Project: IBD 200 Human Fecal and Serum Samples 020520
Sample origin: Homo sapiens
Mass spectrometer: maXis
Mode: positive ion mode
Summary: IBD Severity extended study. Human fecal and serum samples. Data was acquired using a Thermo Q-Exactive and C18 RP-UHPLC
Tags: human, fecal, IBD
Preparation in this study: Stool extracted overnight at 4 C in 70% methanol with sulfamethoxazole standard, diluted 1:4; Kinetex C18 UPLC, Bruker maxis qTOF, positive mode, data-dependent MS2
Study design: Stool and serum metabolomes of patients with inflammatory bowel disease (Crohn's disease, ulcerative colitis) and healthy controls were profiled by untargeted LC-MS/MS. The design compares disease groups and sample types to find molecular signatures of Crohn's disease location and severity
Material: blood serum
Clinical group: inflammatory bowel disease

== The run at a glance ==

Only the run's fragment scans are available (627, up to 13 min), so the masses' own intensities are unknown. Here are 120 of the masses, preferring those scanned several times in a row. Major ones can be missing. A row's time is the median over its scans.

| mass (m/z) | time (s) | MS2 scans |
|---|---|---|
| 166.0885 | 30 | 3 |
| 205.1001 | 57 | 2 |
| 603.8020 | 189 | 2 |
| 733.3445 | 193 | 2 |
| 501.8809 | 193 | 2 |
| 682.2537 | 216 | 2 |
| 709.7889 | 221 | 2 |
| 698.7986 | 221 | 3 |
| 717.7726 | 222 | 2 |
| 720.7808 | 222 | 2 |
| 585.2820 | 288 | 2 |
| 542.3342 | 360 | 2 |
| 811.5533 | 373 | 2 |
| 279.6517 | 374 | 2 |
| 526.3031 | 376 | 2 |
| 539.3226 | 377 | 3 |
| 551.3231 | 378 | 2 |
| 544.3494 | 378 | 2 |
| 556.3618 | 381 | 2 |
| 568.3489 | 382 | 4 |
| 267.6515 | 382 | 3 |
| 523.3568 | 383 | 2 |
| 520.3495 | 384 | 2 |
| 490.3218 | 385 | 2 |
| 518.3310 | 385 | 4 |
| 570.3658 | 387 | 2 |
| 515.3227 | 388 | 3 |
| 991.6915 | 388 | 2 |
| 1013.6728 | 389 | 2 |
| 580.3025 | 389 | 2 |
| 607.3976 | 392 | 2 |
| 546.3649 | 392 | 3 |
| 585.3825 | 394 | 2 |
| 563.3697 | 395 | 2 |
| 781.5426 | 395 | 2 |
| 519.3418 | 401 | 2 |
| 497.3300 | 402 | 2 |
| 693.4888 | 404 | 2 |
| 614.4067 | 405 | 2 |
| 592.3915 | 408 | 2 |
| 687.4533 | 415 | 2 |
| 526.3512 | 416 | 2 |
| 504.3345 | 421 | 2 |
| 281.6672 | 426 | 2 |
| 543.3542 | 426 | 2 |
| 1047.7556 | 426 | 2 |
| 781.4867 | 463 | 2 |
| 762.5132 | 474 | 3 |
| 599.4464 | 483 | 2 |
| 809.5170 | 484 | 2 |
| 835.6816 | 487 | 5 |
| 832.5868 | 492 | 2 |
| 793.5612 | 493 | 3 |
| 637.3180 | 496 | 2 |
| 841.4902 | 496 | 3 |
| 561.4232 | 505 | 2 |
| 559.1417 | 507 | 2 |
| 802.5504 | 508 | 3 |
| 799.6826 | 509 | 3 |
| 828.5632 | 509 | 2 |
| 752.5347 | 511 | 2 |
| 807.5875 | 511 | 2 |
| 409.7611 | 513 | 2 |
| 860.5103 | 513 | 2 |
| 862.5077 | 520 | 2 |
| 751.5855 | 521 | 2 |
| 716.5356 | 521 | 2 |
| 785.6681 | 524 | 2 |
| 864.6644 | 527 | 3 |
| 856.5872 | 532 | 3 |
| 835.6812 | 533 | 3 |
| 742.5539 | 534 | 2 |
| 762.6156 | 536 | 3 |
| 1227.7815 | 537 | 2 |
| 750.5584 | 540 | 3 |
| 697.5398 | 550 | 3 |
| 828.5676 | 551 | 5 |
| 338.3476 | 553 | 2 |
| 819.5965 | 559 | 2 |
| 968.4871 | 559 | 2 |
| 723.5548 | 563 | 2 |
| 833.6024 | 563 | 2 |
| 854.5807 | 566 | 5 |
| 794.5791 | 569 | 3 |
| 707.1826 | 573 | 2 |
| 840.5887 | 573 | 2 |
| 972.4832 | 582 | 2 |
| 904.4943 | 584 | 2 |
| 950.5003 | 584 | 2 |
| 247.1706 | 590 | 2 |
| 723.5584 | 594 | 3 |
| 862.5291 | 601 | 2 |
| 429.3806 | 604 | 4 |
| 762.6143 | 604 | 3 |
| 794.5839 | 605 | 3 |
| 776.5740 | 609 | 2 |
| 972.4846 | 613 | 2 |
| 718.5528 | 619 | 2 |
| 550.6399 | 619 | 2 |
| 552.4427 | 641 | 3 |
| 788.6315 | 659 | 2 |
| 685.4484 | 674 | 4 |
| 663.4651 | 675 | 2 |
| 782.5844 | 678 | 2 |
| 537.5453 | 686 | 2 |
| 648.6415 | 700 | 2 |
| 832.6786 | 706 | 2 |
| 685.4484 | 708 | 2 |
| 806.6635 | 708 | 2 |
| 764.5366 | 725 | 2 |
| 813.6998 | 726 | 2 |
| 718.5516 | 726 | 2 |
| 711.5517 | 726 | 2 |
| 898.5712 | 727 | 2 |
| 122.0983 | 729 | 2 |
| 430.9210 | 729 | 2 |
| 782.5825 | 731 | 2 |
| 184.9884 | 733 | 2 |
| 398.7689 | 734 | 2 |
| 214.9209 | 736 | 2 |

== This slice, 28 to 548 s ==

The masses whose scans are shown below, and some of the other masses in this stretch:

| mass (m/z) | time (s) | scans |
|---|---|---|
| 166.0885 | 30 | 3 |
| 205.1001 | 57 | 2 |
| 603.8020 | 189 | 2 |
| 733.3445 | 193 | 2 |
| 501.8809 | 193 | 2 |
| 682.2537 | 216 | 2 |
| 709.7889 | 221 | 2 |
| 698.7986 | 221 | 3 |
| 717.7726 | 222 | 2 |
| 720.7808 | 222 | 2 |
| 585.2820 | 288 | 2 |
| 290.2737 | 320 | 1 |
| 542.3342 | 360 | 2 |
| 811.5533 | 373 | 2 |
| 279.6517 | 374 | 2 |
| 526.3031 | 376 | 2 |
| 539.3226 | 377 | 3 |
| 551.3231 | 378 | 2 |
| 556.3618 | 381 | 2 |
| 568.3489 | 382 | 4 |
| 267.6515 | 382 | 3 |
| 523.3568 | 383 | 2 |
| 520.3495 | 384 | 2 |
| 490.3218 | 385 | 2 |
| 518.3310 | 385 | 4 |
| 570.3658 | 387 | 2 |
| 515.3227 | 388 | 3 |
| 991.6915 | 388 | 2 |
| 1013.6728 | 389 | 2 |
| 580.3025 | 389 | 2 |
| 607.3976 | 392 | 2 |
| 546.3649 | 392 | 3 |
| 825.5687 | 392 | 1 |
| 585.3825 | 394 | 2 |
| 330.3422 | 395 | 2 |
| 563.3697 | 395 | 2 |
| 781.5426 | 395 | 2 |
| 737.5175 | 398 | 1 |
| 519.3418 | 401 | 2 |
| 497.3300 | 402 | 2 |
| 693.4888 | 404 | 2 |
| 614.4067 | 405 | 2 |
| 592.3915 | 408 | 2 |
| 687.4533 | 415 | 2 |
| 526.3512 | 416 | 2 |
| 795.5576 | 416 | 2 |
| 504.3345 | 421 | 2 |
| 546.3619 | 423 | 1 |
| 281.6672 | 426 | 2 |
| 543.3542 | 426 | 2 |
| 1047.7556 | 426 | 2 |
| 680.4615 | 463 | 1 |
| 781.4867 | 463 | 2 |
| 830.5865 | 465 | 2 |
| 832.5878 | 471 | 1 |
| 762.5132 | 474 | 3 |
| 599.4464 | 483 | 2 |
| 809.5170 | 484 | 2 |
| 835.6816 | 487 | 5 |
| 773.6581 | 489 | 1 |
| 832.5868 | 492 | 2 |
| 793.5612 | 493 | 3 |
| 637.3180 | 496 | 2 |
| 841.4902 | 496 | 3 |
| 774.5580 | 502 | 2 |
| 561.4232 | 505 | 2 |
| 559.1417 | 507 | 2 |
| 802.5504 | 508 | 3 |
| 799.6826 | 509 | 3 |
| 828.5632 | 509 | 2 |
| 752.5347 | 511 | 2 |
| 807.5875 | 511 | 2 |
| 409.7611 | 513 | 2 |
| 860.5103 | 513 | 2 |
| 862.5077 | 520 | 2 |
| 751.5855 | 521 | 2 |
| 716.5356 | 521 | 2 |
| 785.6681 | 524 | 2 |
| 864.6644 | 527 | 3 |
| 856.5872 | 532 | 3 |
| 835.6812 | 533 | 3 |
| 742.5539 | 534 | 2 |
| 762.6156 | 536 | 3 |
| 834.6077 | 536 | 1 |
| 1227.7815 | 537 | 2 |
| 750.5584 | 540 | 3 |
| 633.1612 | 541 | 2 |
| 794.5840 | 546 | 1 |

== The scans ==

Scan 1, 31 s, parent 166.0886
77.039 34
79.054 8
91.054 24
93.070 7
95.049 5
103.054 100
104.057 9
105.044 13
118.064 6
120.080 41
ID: Tentatively Phenylalanine, NC(Cc1ccccc1)C(=O)O (C9H11NO2, [M+H]+). Estimated probability 0.67.
Peak assignments:
- 120.080: C8H10N+ loss of CH2O2
- 118.064: C8H8N+ loss of CH4O2
- 103.054: C8H7+ loss of CH5NO2
- 95.049: C6H7O+ loss of C3H5NO
- 93.070: C7H9+ loss of C2H3NO2
- 91.054: C7H7+ loss of C2H5NO2
- 79.054: C6H7+ loss of C3H5NO2
- 77.039: C6H5+ loss of C3H7NO2
Ranked candidates for C9H11NO2 [M+H]+:
- 0.67 Phenylalanine, NC(Cc1ccccc1)C(=O)O
- 0.33 other

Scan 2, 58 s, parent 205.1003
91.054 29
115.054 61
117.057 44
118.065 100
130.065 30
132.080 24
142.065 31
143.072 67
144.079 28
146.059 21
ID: C11H13N2O2+; most likely C11H12N2O2 as [M+H]+. No structure assigned. Estimated probability 0.86.
Peak assignments:
- 146.059: C9H8NO+ loss of C2H5NO
- 144.079: C10H10N+ loss of CH3NO2
- 142.065: C10H8N+ loss of CH5NO2
- 132.080: C9H10N+ loss of C2H3NO2
- 130.065: C9H8N+ loss of C2H5NO2
- 118.065: C8H8N+ loss of C3H5NO2
- 115.054: C9H7+ loss of C2H6N2O2
- 91.054: C7H7+
Ranked candidates for C11H12N2O2 [M+H]+:
- 0.16 Tryptophan, NC(Cc1c[nH]c2ccccc12)C(=O)O
- 0.84 other

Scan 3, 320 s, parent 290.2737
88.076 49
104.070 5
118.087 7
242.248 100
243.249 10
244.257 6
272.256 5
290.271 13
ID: Ion formula probably C16H36NO3+. Estimated probability 0.50.
Peak assignments:
- 290.271: C16H36NO3+ (precursor)
- 272.256: C16H34NO2+ loss of H2O
- 242.248: C15H32NO+ loss of CH4O2
- 118.087: C5H12NO2+
- 104.070: C4H10NO2+
- 88.076: C4H10NO+
Ranked candidates for C16H36NO3 [M]+:
- 0.43 dodecyl-hydroxy-bis(2-hydroxyethyl)azanium, CCCCCCCCCCCC[N+](O)(CCO)CCO
- 0.57 other

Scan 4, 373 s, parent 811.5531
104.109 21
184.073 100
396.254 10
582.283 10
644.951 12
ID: C44H80N2O9P+; most likely C44H76NO9P as [M+NH4]+. No structure assigned. Estimated probability 0.78.

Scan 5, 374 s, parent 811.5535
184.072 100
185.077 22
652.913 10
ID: Tentatively the lipid PC 36:6;O (C44H76NO9P, [M+NH4]+). Estimated probability 0.61.

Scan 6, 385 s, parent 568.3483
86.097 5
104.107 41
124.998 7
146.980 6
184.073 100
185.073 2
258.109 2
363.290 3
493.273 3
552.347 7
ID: Likely the lipid LPC 22:6 (C30H50NO7P, [M+H]+). Estimated probability 0.82.
Peak assignments:
- 104.107: C5H14NO+
- 86.097: C5H12N+

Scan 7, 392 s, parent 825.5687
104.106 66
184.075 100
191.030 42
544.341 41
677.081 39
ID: C45H82N2O9P+; most likely C45H78NO9P as [M+NH4]+. No structure assigned. Estimated probability 0.78.
Peak assignments:
- 104.106: C5H14NO+

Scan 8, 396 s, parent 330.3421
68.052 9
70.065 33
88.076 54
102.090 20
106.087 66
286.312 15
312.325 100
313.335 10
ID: Ion formula probably C20H44NO2+. Estimated probability 0.80.
Peak assignments:
- 312.325: C20H42NO+ loss of H2O
- 286.312: C18H40NO+ loss of C2H4O
- 106.087: C4H12NO2+
- 102.090: C5H12NO+
- 88.076: C4H10NO+
- 70.065: C4H8N+
Ranked candidates for C20H43NO2 [M+H]+:
- 0.12 2-[hexadecyl(2-hydroxyethyl)amino]ethanol, CCCCCCCCCCCCCCCCN(CCO)CCO
- 0.88 other

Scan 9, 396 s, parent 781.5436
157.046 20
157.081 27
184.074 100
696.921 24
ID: Ion formula probably C43H78N2O8P+. This scan alone may not settle the call. Estimated probability 0.69.

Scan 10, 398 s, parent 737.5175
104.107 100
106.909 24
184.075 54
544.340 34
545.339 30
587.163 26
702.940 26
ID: Ion formula probably C41H74N2O7P+. This scan alone may not settle the call. Estimated probability 0.73.
Peak assignments:
- 545.339: C27H50N2O7P+
- 544.340: C28H51NO7P+
- 104.107: C5H14NO+

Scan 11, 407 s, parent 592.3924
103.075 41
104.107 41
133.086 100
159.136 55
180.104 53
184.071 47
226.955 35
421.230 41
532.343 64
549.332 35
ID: Tentatively the lipid PC 22:1 (C30H59NO8P, [M]+). This scan alone may not settle the call. Estimated probability 0.66.
Peak assignments:
- 532.343: C27H51NO7P+ loss of C3H8O
- 421.230: C20H38O7P+
- 159.136: C9H19O2+
- 104.107: C5H14NO+
- 103.075: C5H11O2+

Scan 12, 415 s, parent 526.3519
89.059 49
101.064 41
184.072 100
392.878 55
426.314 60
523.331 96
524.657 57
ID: Ion formula C25H53NO8P+; adduct and structure open. This scan alone may not settle the call.

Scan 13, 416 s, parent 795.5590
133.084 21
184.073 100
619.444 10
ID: C44H80N2O8P+; most likely C44H76NO8P as [M+NH4]+. No structure assigned. Estimated probability 0.74.

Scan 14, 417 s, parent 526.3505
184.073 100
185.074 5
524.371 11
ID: C25H53NO8P+; most likely C25H52NO8P as [M+H]+. No structure assigned. Estimated probability 0.90.

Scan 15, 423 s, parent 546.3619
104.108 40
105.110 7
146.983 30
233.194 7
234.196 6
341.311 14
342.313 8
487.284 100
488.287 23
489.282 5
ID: Tentatively the lipid LPC 18:0 (C26H54NO7P, [M+Na]+). Estimated probability 0.58.
Peak assignments:
- 487.284: C23H45NaO7P+ loss of C3H9N
- 104.108: C5H14NO+

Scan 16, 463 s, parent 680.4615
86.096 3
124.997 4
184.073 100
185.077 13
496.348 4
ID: Tentatively the lipid LPC 30:6 (C38H66NO7P, [M+H]+). Estimated probability 0.68.

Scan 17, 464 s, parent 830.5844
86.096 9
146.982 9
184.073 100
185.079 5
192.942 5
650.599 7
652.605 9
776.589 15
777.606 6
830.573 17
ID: Ion formula probably C45H85NO10P+.
Peak assignments:
- 652.605: C44H78NO2+
- 86.096: C5H12N+

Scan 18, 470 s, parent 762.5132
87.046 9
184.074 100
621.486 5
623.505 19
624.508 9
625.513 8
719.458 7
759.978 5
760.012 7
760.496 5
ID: Ion formula probably C41H74NNaO8P+. This scan alone may not settle the call. Estimated probability 0.59.
Peak assignments:
- 719.458: C39H69NaO8P+ loss of C2H5N
- 87.046: C4H7O2+

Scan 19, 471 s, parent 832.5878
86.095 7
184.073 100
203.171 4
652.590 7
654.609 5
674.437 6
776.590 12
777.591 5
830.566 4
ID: Ion formula probably C46H84NNaO8P+. This scan alone may not settle the call. Estimated probability 0.56.
Peak assignments:
- 86.095: C5H12N+

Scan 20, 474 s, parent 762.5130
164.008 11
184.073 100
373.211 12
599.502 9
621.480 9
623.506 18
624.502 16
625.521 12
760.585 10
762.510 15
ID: Ion formula probably C41H74NNaO8P+. Estimated probability 0.64.
Peak assignments:
- 762.510: C41H74NNaO8P+ (precursor)
- 625.521: C39H70NaO4+
- 164.008: C2H8NNaO4P+

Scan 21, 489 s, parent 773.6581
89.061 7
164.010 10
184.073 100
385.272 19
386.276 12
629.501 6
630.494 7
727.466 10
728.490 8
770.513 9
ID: C44H90N2O6P+; most likely C44H89N2O6P as [M+H]+. No structure assigned. Estimated probability 0.73.
Peak assignments:
- 629.501: C35H70N2O5P+
- 164.010: C4H7NO4P+

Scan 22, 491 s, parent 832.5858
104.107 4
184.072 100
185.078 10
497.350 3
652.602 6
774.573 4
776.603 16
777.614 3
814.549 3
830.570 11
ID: Likely the lipid PC 40:7 (C48H82NO8P, [M+H]+). Estimated probability 0.73.
Peak assignments:
- 774.573: C46H81NO6P+ loss of C2H2O2
- 652.602: C44H78NO2+
- 104.107: C5H14NO+

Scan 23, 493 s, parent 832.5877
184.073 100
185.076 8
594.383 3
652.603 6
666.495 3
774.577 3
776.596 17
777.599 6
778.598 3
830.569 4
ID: Tentatively the lipid PC 40:7 (C48H82NO8P, [M+H]+). This scan alone may not settle the call. Estimated probability 0.65.
Peak assignments:
- 652.603: C44H78NO2+

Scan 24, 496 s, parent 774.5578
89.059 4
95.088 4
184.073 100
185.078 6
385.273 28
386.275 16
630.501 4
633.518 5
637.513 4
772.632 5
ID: Tentatively the lipid PC 34:2;O (C42H80NO9P, [M+H]+). Estimated probability 0.67.
Peak assignments:
- 637.513: C35H74O7P+
- 633.518: C36H74O6P+

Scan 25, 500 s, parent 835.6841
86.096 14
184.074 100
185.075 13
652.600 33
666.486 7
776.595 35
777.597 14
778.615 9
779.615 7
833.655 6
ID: Ion formula probably C46H96N2O8P+. This scan alone may not settle the call. Estimated probability 0.79.
Peak assignments:
- 652.600: C44H78NO2+
- 86.096: C5H12N+

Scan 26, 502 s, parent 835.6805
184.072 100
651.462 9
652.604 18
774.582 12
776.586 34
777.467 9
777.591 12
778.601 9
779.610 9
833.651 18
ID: Tentatively the lipid PC 38:1 (C46H90NO8P, [M+NH4]+). The selected precursor is its M+2 isotope peak. Estimated probability 0.51.

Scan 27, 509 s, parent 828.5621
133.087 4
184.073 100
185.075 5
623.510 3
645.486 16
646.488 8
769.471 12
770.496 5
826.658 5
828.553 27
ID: C48H79NO8P+; most likely C48H78NO8P as [M+H]+. No structure assigned. Estimated probability 0.80. Likely class: Glycerophospholipids.

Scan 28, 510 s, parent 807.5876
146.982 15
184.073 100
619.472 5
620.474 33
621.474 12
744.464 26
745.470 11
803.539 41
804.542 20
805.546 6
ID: Ion formula probably C42H84N2O10P+. Another ion of the same compound would help confirm this.

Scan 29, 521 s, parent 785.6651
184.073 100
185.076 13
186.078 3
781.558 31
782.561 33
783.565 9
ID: Likely the lipid SM 40:2;O2 (C45H89N2O6P, [M+H]+). Estimated probability 0.87.

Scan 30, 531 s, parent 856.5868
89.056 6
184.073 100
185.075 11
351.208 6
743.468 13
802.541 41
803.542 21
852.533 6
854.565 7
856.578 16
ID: C50H83NO8P+; most likely C50H84NO9P as [M+H-H2O]+. No structure assigned. Estimated probability 0.77.
Peak assignments:
- 856.578: C50H83NO8P+ (precursor)
- 803.542: C50H76O6P+ loss of 2 H2O + NH3
- 802.541: C46H77NO8P+ loss of C4H6
- 743.468: C43H68O8P+

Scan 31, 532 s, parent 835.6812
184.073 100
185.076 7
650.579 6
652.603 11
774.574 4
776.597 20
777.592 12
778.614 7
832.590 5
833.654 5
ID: Ion formula probably C46H94N2O8P+. The selected precursor is its M+2 isotope peak. Estimated probability 0.52.

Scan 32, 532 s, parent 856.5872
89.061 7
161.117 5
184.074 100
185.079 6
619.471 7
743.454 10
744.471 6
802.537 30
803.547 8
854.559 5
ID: C50H83NO8P+; most likely C50H82NO8P as [M+H]+. No structure assigned. Estimated probability 0.99.
Peak assignments:
- 802.537: C46H77NO8P+ loss of C4H6
- 161.117: C8H17O3+

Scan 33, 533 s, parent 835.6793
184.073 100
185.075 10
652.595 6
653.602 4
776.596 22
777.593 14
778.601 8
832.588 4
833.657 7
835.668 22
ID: Ion formula C47H93N2NaO6P+; adduct and structure open. Estimated probability 0.95.
Peak assignments:
- 835.668: C47H93N2NaO6P+ (precursor)
- 778.601: C44H86NNaO6P+ loss of C3H7N
- 777.593: C43H83N2NaO6P+ loss of C4H10
- 776.596: C44H84NNaO6P+ loss of C3H9N

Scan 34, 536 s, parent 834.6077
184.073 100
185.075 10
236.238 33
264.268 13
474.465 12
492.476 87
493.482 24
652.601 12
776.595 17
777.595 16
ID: Tentatively the lipid PC 40:6 (C48H84NO8P, [M+H]+). This scan alone may not settle the call. Estimated probability 0.64.
Peak assignments:
- 492.476: C32H62NO2+
- 474.465: C32H60NO+
- 264.268: C18H34N+
- 236.238: C16H30N+

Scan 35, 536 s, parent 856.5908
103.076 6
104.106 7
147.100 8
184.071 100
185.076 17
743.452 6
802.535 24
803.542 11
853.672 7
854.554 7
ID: Appears at about the same time as scan 34, and the two masses fit one molecule, C48H84NO8P, as [M+H]+ there and [M+Na]+ here. From this scan alone: C50H83NO8P+; most likely C50H84NO9P as [M+H-H2O]+. No structure assigned. Estimated probability 0.71.
Peak assignments:
- 803.542: C50H76O6P+ loss of 2 H2O + NH3
- 802.535: C46H77NO8P+ loss of C4H6
- 147.100: C7H15O3+
- 104.106: C5H14NO+
- 103.076: C5H11O2+

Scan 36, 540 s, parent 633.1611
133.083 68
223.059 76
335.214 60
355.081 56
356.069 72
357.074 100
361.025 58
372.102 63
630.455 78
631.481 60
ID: Likely siloxane background ion. This scan alone may not settle the call. Estimated probability 0.92.

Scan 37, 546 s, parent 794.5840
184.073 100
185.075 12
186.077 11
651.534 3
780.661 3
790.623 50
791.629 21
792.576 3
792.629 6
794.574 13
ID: Ion formula probably C44H86KNO6P+. Another ion of the same compound would help confirm this. Estimated probability 0.81.

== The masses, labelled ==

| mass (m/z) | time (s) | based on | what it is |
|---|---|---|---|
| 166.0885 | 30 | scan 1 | tentatively Phenylalanine, C9H11NO2 [M+H]+ |
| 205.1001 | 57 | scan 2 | probably C11H12N2O2 [M+H]+ |
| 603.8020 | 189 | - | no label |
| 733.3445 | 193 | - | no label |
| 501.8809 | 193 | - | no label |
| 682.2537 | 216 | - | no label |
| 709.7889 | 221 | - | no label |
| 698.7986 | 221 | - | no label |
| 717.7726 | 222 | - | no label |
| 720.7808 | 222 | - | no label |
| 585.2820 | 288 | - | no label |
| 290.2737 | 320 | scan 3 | tentatively C16H36NO3+ |
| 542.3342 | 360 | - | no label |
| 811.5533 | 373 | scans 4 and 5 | tentatively PC 36:6;O, C44H76NO9P [M+NH4]+ |
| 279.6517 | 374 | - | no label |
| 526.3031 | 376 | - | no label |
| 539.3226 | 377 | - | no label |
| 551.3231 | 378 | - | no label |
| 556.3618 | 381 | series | probably a PEG-type polymer or detergent, one of a series 44.026 Da apart in neutral mass |
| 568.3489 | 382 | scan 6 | likely LPC 22:6, C30H50NO7P [M+H]+ |
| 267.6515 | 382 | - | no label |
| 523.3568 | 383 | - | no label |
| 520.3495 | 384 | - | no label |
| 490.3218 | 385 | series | probably a PEG-type polymer or detergent, one of a series 44.026 Da apart in neutral mass |
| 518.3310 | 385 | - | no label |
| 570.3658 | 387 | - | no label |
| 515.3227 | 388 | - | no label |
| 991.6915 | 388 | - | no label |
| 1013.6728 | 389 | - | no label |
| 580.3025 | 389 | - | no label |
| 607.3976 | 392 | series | probably a PEG-type polymer or detergent, one of a series 44.026 Da apart in neutral mass |
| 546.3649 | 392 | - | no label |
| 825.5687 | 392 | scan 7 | probably C45H78NO9P [M+NH4]+ |
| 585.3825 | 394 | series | probably a PEG-type polymer or detergent, one of a series 44.026 Da apart in neutral mass |
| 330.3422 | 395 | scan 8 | tentatively C20H44NO2+ |
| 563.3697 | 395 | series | probably a PEG-type polymer or detergent, one of a series 44.026 Da apart in neutral mass |
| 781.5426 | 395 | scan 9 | tentatively C43H78N2O8P+ |
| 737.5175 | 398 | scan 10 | tentatively C41H74N2O7P+ |
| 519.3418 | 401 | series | probably a PEG-type polymer or detergent, one of a series 44.026 Da apart in neutral mass |
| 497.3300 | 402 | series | probably a PEG-type polymer or detergent, one of a series 44.026 Da apart in neutral mass |
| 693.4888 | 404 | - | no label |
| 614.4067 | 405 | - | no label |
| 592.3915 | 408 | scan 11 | tentatively PC 22:1, C30H59NO8P [M]+ |
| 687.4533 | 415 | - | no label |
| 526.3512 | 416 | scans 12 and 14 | probably C25H52NO8P [M+H]+ |
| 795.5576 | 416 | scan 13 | probably C44H76NO8P [M+NH4]+ |
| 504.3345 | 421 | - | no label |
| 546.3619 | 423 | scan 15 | tentatively LPC 18:0, C26H54NO7P [M+Na]+ |
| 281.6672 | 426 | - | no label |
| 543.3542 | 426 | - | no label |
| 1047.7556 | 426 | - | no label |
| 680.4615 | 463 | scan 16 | tentatively LPC 30:6, C38H66NO7P [M+H]+ |
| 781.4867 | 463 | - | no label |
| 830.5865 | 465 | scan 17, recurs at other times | tentatively C45H85NO10P+ (perhaps background, or a peak's tail) |
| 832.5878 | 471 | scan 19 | tentatively C46H84NNaO8P+ |
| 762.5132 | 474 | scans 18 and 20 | tentatively C41H74NNaO8P+ |
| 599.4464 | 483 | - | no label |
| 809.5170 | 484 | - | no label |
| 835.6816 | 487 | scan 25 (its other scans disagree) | tentatively C46H96N2O8P+ |
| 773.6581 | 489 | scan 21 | probably C44H89N2O6P [M+H]+ |
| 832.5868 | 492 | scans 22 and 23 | likely PC 40:7, C48H82NO8P [M+H]+ |
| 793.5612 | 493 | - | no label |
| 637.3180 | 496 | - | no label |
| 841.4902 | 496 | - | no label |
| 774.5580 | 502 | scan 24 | tentatively PC 34:2;O, C42H80NO9P [M+H]+ |
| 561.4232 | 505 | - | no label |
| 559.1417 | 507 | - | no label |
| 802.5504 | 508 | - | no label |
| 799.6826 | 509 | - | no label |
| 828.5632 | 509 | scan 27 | probably C48H78NO8P [M+H]+ |
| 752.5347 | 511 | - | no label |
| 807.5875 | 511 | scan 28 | tentatively C42H84N2O10P+ |
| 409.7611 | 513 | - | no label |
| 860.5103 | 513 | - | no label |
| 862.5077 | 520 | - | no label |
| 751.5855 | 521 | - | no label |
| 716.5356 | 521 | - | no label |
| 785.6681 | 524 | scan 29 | likely SM 40:2;O2, C45H89N2O6P [M+H]+ |
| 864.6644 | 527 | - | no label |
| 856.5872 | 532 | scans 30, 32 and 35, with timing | probably C50H84NO9P [M+H-H2O]+, though it may just be [M+Na]+ of the molecule that gives 834.6077 (tentatively PC 40:6) |
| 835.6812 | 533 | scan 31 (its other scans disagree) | perhaps an isotope peak of C46H94N2O8P+ |
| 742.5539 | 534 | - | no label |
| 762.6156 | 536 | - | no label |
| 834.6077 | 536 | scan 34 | tentatively PC 40:6, C48H84NO8P [M+H]+ |
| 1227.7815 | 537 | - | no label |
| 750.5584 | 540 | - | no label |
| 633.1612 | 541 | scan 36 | probably a siloxane background ion |
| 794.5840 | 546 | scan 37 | tentatively C44H86KNO6P+ |